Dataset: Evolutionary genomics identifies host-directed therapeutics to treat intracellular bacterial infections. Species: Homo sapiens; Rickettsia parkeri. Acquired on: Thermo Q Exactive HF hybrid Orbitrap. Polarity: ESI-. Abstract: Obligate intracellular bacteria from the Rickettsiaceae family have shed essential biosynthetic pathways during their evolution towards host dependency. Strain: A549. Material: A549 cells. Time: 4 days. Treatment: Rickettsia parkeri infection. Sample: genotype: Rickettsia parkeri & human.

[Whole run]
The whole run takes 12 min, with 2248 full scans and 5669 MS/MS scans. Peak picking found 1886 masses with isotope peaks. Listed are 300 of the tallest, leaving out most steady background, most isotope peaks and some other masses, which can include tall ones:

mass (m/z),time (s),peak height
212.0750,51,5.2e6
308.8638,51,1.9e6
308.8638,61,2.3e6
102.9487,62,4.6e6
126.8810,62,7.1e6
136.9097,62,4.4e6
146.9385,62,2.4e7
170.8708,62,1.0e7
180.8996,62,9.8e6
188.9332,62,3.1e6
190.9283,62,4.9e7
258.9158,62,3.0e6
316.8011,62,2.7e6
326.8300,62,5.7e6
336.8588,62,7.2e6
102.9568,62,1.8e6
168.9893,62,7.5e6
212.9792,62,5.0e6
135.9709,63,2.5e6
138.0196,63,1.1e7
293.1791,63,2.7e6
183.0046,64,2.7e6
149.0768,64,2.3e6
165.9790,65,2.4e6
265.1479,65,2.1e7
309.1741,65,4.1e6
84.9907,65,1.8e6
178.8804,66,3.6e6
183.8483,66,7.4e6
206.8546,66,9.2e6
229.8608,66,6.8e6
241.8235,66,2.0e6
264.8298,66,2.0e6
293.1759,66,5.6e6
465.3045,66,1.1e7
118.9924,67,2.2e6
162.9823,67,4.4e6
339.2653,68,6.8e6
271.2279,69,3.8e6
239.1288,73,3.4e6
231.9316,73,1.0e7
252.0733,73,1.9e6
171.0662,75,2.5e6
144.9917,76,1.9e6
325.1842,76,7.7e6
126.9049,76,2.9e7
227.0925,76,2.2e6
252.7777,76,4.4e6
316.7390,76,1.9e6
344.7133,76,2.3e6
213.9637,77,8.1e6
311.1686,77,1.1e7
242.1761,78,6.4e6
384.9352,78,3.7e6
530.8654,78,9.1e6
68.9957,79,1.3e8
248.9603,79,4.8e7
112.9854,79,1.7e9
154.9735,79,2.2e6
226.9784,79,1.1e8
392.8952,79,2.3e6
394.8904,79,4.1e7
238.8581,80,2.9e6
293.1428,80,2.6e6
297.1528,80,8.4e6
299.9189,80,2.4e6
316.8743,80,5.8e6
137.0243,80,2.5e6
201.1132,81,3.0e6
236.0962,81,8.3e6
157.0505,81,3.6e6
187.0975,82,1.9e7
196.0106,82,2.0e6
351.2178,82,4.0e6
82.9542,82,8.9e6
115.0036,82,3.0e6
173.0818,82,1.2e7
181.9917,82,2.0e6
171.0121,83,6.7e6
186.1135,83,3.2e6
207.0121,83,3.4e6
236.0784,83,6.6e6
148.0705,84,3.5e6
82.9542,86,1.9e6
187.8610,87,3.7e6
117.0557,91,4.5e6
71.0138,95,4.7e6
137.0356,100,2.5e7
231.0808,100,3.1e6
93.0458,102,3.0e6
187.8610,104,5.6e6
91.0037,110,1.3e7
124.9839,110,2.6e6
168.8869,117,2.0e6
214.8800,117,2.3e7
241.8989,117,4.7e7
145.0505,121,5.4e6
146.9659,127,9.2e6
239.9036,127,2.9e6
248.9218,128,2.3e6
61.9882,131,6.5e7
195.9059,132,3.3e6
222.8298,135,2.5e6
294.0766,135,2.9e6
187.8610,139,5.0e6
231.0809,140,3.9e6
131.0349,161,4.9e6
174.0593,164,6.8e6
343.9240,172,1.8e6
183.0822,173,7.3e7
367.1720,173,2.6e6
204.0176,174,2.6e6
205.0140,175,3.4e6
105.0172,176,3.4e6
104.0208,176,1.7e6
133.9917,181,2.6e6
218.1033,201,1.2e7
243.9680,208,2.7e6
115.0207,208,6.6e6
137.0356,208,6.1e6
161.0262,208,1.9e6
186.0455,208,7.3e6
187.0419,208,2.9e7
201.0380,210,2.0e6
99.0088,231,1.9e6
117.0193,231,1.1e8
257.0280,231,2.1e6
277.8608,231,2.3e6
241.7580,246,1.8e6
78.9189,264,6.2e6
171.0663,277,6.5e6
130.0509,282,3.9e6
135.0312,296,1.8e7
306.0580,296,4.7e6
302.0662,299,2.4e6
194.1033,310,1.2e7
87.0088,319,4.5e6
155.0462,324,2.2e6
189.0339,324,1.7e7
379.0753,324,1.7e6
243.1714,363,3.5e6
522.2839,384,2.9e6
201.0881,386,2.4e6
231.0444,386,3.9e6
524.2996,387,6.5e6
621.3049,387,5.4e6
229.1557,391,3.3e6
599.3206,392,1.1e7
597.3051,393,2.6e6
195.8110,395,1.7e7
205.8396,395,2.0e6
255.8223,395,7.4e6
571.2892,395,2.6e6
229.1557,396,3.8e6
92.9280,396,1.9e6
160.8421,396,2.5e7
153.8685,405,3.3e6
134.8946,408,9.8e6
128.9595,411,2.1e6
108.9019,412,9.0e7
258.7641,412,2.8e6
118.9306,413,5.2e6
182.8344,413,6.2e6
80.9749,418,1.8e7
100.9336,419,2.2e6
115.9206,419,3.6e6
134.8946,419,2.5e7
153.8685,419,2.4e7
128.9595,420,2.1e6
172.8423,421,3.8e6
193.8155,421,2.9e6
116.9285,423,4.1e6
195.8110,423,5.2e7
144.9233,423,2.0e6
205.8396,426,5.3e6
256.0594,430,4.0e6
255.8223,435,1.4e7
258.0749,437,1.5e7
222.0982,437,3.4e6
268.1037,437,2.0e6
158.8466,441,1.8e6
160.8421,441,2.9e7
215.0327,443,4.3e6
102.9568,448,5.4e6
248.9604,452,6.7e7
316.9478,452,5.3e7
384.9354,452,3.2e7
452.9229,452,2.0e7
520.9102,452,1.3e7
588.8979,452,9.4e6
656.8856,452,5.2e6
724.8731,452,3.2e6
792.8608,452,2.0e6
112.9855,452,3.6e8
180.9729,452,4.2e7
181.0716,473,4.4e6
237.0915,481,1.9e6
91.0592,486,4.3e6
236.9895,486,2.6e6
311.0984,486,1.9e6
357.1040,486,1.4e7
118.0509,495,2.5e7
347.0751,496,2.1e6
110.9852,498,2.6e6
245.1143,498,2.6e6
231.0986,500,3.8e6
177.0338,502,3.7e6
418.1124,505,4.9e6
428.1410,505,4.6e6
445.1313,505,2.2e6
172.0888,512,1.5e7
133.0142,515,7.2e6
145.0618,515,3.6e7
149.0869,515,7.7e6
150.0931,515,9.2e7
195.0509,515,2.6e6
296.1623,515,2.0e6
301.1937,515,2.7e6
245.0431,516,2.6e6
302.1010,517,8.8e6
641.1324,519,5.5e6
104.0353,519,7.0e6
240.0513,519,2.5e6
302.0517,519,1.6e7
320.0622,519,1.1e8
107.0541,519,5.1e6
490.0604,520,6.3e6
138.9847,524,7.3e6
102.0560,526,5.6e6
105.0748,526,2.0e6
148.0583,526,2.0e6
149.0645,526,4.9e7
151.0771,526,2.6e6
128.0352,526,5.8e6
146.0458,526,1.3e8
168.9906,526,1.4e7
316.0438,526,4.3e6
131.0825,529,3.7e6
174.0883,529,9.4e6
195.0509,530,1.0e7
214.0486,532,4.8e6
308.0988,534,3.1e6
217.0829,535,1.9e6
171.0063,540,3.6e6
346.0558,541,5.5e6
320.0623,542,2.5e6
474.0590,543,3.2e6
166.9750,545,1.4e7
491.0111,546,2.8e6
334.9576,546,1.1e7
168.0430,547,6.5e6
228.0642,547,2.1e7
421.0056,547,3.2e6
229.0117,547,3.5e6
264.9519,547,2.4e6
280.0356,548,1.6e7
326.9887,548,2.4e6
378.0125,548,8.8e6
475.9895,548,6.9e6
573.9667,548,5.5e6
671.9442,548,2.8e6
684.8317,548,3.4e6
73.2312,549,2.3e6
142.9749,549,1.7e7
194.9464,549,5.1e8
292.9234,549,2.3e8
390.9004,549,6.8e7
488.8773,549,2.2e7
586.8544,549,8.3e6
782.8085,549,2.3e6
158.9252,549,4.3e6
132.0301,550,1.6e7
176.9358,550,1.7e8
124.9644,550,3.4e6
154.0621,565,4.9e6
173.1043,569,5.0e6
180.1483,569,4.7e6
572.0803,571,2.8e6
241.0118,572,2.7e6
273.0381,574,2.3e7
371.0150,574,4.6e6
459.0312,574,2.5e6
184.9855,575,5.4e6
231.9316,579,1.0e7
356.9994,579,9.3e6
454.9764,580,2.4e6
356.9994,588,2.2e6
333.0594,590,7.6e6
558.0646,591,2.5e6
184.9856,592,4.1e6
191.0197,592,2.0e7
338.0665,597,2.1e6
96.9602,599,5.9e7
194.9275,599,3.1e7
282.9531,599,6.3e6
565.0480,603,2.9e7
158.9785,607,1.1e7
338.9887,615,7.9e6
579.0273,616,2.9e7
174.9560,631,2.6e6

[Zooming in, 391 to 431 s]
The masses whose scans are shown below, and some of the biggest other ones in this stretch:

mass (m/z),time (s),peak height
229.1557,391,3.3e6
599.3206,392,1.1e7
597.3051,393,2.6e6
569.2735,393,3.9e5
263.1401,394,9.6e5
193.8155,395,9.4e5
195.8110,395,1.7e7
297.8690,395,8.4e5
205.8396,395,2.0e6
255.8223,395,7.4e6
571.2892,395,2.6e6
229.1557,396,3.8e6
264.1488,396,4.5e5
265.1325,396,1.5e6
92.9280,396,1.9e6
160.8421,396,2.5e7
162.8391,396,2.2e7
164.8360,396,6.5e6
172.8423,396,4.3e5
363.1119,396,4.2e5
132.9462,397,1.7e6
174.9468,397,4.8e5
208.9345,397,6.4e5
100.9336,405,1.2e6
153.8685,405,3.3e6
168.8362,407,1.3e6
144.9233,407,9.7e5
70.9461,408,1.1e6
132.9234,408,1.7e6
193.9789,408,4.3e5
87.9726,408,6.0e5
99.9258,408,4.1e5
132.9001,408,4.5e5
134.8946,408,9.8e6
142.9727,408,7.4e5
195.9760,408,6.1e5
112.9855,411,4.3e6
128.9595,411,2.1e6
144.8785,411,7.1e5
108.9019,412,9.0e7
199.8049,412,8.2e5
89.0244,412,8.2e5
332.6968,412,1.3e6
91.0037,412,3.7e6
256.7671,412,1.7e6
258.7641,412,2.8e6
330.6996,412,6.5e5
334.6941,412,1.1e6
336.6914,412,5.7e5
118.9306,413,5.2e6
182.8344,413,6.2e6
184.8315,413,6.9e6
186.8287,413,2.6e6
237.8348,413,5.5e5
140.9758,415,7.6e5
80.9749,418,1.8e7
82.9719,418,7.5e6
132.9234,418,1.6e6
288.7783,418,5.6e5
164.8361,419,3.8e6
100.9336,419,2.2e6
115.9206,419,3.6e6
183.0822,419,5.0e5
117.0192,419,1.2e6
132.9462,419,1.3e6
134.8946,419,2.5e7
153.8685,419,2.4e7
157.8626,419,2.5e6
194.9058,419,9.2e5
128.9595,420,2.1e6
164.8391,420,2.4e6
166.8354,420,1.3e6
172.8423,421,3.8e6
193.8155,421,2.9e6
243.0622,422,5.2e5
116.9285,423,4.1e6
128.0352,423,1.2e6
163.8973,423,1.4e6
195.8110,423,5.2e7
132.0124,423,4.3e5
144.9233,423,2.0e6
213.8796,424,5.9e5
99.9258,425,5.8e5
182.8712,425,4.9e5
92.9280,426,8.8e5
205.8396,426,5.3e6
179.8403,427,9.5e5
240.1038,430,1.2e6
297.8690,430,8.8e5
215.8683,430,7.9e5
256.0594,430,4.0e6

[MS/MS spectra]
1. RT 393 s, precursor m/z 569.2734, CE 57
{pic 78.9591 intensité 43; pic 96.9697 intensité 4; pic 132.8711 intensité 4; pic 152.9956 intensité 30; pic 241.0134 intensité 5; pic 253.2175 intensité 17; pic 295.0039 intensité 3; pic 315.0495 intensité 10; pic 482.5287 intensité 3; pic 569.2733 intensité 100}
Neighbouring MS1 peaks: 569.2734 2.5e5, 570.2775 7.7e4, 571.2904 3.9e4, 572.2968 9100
Composition C25H46O12P-; not identified further. Estimated probability 1.00. Class: Glycerophospholipids.
Peak formulas, by exact mass: 569.2733 precursor; 315.0495 C9H16O10P-; 253.2175 C16H29O2-; 152.9956 C3H6O5P-; 96.9697 H2O4P-; 78.9591 O3P-

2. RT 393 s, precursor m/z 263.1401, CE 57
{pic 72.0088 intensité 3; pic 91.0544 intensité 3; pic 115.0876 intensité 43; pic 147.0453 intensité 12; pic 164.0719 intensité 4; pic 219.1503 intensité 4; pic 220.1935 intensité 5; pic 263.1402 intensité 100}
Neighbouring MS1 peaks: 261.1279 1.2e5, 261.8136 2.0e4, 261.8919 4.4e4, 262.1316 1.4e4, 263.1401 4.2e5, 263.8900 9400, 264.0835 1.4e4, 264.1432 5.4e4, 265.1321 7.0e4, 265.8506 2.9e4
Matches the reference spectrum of Valylphenylalanine. Formula C14H20N2O3, ion [M-H]-, structure CC(C)C(N)C(=O)NC(Cc1ccccc1)C(=O)O. Stereochemistry is not determined. Belongs to Organic acids and derivatives > Carboxylic acids and derivatives.
Peak formulas, by exact mass: 263.1402 precursor; 219.1503 C13H19N2O- loss of CO2; 164.0719 C9H10NO2- from *NC(Cc1ccccc1)C(=O)O; 147.0453 C9H7O2- from *C(Cc1ccccc1)C(=O)O; 115.0876 C5H11N2O- from *NC(=O)C(N)C(C)C; 91.0544 C7H7- from *Cc1ccccc1

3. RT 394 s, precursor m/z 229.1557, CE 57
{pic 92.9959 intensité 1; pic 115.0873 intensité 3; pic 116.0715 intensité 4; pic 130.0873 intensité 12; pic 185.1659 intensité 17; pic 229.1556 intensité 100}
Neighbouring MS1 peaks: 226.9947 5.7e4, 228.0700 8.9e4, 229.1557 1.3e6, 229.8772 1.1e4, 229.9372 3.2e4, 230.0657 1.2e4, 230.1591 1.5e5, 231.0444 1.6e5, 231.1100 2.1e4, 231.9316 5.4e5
Composition C11H21N2O3-; not identified further. Estimated probability 1.00. Class: Carboxylic acids and derivatives.
Peak formulas, by exact mass: 229.1556 precursor; 185.1659 C10H21N2O- loss of CO2; 130.0873 C6H12NO2- loss of C5H9NO; 116.0715 C5H10NO2-; 115.0873 C5H11N2O-

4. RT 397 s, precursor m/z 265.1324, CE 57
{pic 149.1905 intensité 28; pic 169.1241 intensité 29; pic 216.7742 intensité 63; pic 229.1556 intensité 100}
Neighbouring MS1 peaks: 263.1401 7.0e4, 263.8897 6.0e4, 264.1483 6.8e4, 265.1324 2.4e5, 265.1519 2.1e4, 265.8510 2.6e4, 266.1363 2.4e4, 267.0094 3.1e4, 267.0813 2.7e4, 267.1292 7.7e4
Ion C11H22ClN2O3-, likely [M+Cl]- of C11H22N2O3; structure open. Estimated probability 0.93. Class: Carboxylic acids and derivatives. This ion alone may not settle the call.
Peak formulas, by exact mass: 229.1556 C11H21N2O3- loss of HCl; 169.1241 C10H17O2- loss of CH5ClN2O

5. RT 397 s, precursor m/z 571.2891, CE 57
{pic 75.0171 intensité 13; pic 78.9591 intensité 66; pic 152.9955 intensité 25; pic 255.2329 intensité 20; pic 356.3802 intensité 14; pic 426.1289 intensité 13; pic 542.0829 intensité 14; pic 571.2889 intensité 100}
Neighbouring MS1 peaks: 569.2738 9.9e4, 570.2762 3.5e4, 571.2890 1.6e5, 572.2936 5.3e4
A weak lead: LPI 16:0, C25H49O12P, [M-H]-. Estimated probability 0.56.
Peak formulas, by exact mass: 571.2889 precursor; 426.1289 C16H27O11P-•; 255.2329 C16H31O2-; 152.9955 C3H6O5P-; 78.9591 O3P-

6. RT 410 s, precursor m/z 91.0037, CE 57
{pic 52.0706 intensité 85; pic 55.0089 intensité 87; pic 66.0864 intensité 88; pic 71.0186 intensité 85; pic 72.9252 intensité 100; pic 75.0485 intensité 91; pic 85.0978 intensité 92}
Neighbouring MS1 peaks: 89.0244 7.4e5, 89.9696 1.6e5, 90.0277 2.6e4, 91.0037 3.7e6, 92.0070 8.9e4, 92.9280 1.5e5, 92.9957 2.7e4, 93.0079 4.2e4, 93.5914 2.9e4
Best ion formula, uncertain: C2H3O4-. This scan alone may not settle the call. Some main peaks are unassigned, so the spectrum may be mixed.

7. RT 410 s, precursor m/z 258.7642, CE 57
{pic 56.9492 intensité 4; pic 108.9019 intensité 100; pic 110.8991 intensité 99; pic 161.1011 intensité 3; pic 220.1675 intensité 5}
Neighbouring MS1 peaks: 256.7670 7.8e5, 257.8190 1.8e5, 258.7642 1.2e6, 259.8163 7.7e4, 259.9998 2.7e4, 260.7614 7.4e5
Likely inorganic or metal-containing ion. This scan alone may not settle the call. Estimated probability 0.78.

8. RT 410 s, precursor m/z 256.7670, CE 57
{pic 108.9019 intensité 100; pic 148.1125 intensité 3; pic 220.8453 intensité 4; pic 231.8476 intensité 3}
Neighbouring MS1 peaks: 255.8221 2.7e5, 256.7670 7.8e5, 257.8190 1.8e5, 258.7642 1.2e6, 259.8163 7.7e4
Likely inorganic or metal-containing ion. Estimated probability 0.65.

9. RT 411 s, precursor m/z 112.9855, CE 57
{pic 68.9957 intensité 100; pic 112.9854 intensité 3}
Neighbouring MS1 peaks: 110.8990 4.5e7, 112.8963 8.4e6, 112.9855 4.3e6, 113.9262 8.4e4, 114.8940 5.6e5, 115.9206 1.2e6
Tentatively Trifluoroacetic acid, O=C(O)C(F)(F)F (C2HF3O2, [M-H]-). Estimated probability 0.54. Class: Carboxylic acids and derivatives. This scan alone may not settle the call. The spectrum may be mixed.
Ranked candidates for C2HF3O2 [M-H]-: 0.54 Trifluoroacetic acid, O=C(O)C(F)(F)F; 0.10 2,2-difluoro-2-hydroxyacetyl fluoride, O=C(F)C(O)(F)F; 0.05 3,3,4-trifluorodioxetane, FC1OOC1(F)F; 0.31 other
Peak formulas, by exact mass: 112.9854 precursor; 68.9957 CF3- loss of CO2

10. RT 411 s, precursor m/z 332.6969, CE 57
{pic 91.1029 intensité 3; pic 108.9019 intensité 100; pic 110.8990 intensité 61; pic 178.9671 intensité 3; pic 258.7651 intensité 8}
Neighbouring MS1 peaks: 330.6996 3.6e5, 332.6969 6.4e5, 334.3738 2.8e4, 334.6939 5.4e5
Likely inorganic or metal-containing ion. Estimated probability 0.80.

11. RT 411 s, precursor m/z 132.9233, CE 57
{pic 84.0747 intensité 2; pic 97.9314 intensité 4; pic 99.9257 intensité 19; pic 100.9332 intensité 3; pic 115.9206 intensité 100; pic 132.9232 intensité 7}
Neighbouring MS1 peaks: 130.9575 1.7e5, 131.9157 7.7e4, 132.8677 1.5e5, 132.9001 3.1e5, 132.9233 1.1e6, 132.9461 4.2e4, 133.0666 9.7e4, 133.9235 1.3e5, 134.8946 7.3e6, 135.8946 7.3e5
Likely inorganic or metal-containing ion. This scan alone may not settle the call. Estimated probability 0.78.

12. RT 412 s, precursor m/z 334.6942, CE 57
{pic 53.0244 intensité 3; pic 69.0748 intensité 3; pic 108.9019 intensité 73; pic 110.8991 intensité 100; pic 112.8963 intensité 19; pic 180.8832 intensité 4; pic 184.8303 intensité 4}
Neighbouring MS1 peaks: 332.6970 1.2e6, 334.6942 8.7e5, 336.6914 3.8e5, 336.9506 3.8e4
Likely inorganic or metal-containing ion. Estimated probability 0.80.

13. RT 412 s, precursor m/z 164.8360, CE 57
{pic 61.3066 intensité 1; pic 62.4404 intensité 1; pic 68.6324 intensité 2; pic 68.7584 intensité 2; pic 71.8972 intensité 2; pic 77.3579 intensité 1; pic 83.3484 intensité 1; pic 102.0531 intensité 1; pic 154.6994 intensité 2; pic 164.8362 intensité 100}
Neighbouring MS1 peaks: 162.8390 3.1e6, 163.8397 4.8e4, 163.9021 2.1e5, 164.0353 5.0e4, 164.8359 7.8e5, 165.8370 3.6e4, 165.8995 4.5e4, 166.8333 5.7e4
Likely inorganic or metal-containing ion. This scan alone may not settle the call. Estimated probability 0.78.

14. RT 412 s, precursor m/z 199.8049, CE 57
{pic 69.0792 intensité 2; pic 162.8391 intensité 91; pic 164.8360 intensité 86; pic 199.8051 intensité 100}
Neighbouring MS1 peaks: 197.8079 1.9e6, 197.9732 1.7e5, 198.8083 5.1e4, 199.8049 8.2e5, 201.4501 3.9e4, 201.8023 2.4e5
Likely inorganic or metal-containing ion. This scan alone may not settle the call. Estimated probability 0.78.

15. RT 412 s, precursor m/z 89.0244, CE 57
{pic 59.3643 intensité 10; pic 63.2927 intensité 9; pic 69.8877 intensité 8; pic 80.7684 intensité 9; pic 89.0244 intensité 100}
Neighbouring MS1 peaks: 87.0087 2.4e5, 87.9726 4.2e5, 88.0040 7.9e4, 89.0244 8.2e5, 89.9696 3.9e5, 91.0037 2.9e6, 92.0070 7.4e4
Composition C3H5O3-; not identified further. This scan alone may not settle the call.

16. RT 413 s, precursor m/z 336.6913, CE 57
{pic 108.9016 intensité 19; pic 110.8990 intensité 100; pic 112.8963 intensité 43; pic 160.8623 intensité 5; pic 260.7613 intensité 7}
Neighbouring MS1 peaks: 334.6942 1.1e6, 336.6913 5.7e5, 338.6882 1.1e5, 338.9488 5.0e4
Likely inorganic or metal-containing ion. Estimated probability 0.80.

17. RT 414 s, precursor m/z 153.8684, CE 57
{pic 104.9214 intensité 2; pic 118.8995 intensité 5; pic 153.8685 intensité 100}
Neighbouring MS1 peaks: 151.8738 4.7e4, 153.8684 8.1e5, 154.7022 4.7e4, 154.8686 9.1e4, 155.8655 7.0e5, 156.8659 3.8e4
Likely inorganic or metal-containing ion. This scan alone may not settle the call. Estimated probability 0.78.

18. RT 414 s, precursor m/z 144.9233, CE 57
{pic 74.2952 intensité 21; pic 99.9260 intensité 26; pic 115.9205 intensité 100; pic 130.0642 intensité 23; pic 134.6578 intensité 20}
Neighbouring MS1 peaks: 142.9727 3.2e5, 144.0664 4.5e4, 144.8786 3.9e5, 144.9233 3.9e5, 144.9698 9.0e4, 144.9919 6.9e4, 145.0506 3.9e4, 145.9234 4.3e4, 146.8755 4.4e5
Likely inorganic or metal-containing ion. This scan alone may not settle the call. Estimated probability 0.78. The spectrum may be mixed.

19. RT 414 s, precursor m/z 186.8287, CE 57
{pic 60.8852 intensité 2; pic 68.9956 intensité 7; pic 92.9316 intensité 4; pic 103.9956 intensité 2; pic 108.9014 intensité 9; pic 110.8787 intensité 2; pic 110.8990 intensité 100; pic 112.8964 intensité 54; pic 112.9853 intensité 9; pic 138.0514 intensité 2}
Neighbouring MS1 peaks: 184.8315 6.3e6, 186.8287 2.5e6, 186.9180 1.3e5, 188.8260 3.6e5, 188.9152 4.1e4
Likely inorganic or metal-containing ion. Estimated probability 0.80.

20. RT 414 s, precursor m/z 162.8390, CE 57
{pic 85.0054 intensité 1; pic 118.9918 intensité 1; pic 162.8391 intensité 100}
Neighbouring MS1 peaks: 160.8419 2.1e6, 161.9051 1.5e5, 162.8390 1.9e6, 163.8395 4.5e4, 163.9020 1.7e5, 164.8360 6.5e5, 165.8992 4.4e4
Likely inorganic or metal-containing ion. This scan alone may not settle the call. Estimated probability 0.78.

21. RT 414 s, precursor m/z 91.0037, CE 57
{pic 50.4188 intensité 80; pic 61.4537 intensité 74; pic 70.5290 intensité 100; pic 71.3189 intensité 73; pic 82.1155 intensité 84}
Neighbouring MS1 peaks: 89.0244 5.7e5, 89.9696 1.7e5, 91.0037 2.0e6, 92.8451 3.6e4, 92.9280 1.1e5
Best ion formula, uncertain: C2H3O4-. This scan alone may not settle the call. Some main peaks are unassigned, so the spectrum may be mixed.

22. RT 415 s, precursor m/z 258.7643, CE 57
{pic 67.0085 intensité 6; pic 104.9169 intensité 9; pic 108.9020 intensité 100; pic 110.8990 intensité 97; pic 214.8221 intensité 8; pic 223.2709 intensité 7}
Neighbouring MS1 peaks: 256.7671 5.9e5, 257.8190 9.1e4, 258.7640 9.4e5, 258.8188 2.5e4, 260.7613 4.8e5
Likely inorganic or metal-containing ion. This scan alone may not settle the call. Estimated probability 0.78.

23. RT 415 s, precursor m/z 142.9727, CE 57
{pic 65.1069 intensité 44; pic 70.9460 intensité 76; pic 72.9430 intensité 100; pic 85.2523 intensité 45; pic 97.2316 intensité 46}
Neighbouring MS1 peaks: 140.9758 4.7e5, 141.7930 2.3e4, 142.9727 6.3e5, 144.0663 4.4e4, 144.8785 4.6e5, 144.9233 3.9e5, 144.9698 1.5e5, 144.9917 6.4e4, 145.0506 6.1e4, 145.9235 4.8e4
Likely inorganic or metal-containing ion. Estimated probability 0.80.

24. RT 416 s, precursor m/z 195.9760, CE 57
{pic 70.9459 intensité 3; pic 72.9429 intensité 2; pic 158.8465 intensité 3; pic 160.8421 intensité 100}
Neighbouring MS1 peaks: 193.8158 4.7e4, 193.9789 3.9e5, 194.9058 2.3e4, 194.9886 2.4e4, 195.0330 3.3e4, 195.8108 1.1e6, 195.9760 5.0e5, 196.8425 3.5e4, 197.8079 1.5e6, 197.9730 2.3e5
Likely inorganic or metal-containing ion. Estimated probability 0.80. The spectrum may be mixed.

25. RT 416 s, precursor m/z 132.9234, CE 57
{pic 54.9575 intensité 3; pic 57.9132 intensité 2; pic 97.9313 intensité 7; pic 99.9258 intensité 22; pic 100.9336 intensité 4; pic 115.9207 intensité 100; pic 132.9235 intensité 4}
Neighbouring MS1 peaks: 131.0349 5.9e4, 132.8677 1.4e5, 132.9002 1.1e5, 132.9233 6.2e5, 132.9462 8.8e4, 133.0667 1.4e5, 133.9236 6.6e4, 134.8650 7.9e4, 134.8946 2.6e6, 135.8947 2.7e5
Likely inorganic or metal-containing ion. Estimated probability 0.80.

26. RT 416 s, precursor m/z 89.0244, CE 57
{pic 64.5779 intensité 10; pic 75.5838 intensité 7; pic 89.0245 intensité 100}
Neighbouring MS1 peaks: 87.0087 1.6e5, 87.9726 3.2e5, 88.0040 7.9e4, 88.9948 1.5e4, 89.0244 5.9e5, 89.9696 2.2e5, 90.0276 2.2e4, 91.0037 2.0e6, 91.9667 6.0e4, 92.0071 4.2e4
Best ion formula, uncertain: C3H5O3-. This scan alone may not settle the call.

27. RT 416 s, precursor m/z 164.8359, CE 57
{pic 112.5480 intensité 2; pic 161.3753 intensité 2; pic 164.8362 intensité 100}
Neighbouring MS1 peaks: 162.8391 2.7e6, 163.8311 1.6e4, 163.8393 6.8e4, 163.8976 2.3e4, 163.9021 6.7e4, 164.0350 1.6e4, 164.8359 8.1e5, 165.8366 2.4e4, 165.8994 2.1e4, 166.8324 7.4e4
Likely inorganic or metal-containing ion. This scan alone may not settle the call. Estimated probability 0.78.

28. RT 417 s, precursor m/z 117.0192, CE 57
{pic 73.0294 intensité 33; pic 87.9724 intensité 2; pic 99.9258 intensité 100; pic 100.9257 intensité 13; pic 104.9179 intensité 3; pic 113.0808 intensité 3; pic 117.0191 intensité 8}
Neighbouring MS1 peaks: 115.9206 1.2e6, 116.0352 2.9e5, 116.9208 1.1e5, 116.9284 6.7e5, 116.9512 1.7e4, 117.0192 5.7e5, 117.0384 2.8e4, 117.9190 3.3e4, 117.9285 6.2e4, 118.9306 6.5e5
Ion C4H5O4-, likely [M-H]- of C4H6O4; structure open. The spectrum may be mixed.

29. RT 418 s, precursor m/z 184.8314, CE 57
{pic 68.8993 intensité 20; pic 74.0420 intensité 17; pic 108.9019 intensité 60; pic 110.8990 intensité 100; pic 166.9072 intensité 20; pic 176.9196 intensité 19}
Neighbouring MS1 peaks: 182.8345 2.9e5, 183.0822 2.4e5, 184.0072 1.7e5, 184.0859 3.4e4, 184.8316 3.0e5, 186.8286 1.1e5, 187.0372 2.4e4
Likely inorganic or metal-containing ion. Estimated probability 0.65.

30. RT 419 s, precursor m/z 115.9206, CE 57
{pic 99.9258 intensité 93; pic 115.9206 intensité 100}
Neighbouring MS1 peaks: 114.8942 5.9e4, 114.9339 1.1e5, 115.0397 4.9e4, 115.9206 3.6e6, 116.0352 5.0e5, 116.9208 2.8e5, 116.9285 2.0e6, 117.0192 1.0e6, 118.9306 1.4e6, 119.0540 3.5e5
Likely inorganic or metal-containing ion. Estimated probability 0.65.

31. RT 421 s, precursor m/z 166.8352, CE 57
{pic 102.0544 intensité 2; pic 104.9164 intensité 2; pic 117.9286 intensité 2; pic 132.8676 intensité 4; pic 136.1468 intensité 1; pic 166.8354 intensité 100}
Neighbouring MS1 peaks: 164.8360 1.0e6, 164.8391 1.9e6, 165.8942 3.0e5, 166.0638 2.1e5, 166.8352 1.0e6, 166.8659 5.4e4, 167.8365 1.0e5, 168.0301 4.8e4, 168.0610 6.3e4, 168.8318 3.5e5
Likely inorganic or metal-containing ion. Estimated probability 0.65.

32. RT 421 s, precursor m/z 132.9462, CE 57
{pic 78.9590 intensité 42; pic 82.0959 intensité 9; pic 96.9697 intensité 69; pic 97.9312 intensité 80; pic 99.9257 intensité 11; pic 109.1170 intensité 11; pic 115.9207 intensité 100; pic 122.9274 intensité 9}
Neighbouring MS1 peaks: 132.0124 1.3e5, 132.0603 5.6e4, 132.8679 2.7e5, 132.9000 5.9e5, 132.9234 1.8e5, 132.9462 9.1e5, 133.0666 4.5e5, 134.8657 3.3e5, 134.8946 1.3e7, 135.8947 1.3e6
Likely inorganic or metal-containing ion. Estimated probability 0.80. The spectrum may be mixed.

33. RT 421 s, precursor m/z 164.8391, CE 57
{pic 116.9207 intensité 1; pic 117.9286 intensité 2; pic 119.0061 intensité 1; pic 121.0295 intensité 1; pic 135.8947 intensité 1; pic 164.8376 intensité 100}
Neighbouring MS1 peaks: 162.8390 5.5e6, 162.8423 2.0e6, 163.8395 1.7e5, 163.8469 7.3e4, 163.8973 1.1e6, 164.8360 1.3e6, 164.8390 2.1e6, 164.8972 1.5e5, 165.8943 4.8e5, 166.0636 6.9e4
Likely inorganic or metal-containing ion. Estimated probability 0.80.

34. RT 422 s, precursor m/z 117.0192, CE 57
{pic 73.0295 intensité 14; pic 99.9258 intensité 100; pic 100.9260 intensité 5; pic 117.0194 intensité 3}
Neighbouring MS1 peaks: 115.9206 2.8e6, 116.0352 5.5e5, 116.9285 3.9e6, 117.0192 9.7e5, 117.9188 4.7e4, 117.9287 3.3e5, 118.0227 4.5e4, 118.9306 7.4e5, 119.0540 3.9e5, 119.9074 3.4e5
Ion C4H5O4-, likely [M-H]- of C4H6O4; structure open. The spectrum may be mixed.

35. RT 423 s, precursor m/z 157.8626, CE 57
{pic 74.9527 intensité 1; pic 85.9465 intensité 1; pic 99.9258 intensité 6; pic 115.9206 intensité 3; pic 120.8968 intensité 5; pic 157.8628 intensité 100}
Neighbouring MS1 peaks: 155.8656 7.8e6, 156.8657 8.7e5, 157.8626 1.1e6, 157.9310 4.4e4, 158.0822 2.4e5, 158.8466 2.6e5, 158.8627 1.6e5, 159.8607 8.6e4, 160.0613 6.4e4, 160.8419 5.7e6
Likely inorganic or metal-containing ion. Estimated probability 0.65.

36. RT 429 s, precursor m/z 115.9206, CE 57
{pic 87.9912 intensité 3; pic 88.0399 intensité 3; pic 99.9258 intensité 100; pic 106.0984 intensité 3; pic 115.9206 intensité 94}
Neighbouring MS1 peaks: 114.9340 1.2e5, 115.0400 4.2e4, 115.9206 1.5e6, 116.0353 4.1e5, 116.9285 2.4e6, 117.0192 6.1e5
Likely inorganic or metal-containing ion. Estimated probability 0.65.

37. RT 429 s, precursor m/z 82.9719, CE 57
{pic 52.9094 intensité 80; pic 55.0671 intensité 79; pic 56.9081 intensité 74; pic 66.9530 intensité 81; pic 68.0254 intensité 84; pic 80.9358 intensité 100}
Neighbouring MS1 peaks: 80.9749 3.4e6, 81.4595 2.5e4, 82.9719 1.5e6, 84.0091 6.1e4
Likely inorganic or metal-containing ion. Estimated probability 0.65.

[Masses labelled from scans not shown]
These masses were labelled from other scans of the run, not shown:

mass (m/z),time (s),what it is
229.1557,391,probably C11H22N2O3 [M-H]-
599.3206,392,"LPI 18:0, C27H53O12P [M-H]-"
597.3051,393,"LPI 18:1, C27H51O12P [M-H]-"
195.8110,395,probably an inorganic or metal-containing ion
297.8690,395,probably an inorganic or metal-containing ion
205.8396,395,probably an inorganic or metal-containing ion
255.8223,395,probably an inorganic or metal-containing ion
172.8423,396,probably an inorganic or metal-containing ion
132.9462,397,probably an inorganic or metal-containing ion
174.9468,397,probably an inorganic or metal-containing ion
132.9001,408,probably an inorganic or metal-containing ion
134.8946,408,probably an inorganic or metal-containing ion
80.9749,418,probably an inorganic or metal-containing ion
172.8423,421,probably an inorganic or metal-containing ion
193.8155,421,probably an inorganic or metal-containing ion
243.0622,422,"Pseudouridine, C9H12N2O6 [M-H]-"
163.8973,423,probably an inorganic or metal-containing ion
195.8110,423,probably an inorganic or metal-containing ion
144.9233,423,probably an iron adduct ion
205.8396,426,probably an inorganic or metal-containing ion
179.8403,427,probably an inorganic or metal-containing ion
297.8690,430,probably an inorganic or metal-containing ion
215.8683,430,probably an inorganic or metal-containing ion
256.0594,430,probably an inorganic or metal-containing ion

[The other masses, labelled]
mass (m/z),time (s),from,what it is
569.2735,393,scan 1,C25H46O12P-
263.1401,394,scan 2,"putatively Valylphenylalanine, C14H20N2O3 [M-H]-"
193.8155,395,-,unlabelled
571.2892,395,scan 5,"tentatively LPI 16:0, C25H49O12P [M-H]-"
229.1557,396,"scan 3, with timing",probably [M-H]- of the molecule that gives 265.1325 (C11H22N2O3)
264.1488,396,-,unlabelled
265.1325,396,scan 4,probably C11H22N2O3 [M+Cl]-
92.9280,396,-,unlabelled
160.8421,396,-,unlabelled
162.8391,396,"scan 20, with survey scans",probably an isotope peak of 160.8421
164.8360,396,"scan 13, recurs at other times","probably an inorganic or metal-containing ion (perhaps background, or a peak's tail)"
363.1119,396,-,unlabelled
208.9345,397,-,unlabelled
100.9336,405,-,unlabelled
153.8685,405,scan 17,probably an inorganic or metal-containing ion
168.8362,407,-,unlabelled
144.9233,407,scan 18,probably an inorganic or metal-containing ion
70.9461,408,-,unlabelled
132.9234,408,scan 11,probably an inorganic or metal-containing ion
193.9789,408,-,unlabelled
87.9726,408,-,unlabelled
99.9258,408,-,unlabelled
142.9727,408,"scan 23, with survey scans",probably an isotope peak of 140.9758
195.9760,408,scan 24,probably an inorganic or metal-containing ion
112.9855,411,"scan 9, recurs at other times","tentatively Trifluoroacetic acid, C2HF3O2 [M-H]- (the spectrum may be mixed), usually a lab contaminant (perhaps background, or a peak's tail)"
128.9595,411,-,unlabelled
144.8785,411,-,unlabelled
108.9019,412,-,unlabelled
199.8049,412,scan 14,probably an inorganic or metal-containing ion
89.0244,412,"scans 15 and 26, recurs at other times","probably C3H5O3- (perhaps background, or a peak's tail)"
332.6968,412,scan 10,probably an inorganic or metal-containing ion
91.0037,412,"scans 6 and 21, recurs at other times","tentatively C2H3O4- (the spectrum may be mixed) (perhaps background, or a peak's tail)"
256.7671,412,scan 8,probably an inorganic or metal-containing ion
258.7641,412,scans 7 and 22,probably an inorganic or metal-containing ion
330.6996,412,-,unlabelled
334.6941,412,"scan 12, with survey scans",probably an isotope peak of 332.6968
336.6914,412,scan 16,probably an inorganic or metal-containing ion
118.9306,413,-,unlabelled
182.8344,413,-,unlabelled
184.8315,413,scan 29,probably an inorganic or metal-containing ion
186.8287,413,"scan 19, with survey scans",probably an isotope peak of 184.8315
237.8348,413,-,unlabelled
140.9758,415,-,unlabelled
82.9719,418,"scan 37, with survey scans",probably an isotope peak of 80.9749
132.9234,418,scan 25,probably an inorganic or metal-containing ion
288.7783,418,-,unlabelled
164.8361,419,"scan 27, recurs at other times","probably an inorganic or metal-containing ion (perhaps background, or a peak's tail)"
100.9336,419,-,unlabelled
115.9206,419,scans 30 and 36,probably an inorganic or metal-containing ion
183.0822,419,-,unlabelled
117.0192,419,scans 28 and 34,probably C4H6O4 [M-H]- (the spectrum may be mixed)
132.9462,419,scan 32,probably an inorganic or metal-containing ion
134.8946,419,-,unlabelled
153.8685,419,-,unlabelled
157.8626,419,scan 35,probably an inorganic or metal-containing ion
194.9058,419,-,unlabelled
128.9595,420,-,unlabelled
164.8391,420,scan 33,probably an inorganic or metal-containing ion
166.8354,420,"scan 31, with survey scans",probably an isotope peak of 164.8361
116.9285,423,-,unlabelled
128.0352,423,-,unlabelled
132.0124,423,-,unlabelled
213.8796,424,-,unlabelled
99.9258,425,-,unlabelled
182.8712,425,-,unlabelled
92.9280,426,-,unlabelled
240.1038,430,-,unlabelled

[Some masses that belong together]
- At 396 s, 2 masses probably come from one molecule, C11H22N2O3: 265.1325 [M+Cl]- and 229.1557 [M-H]-.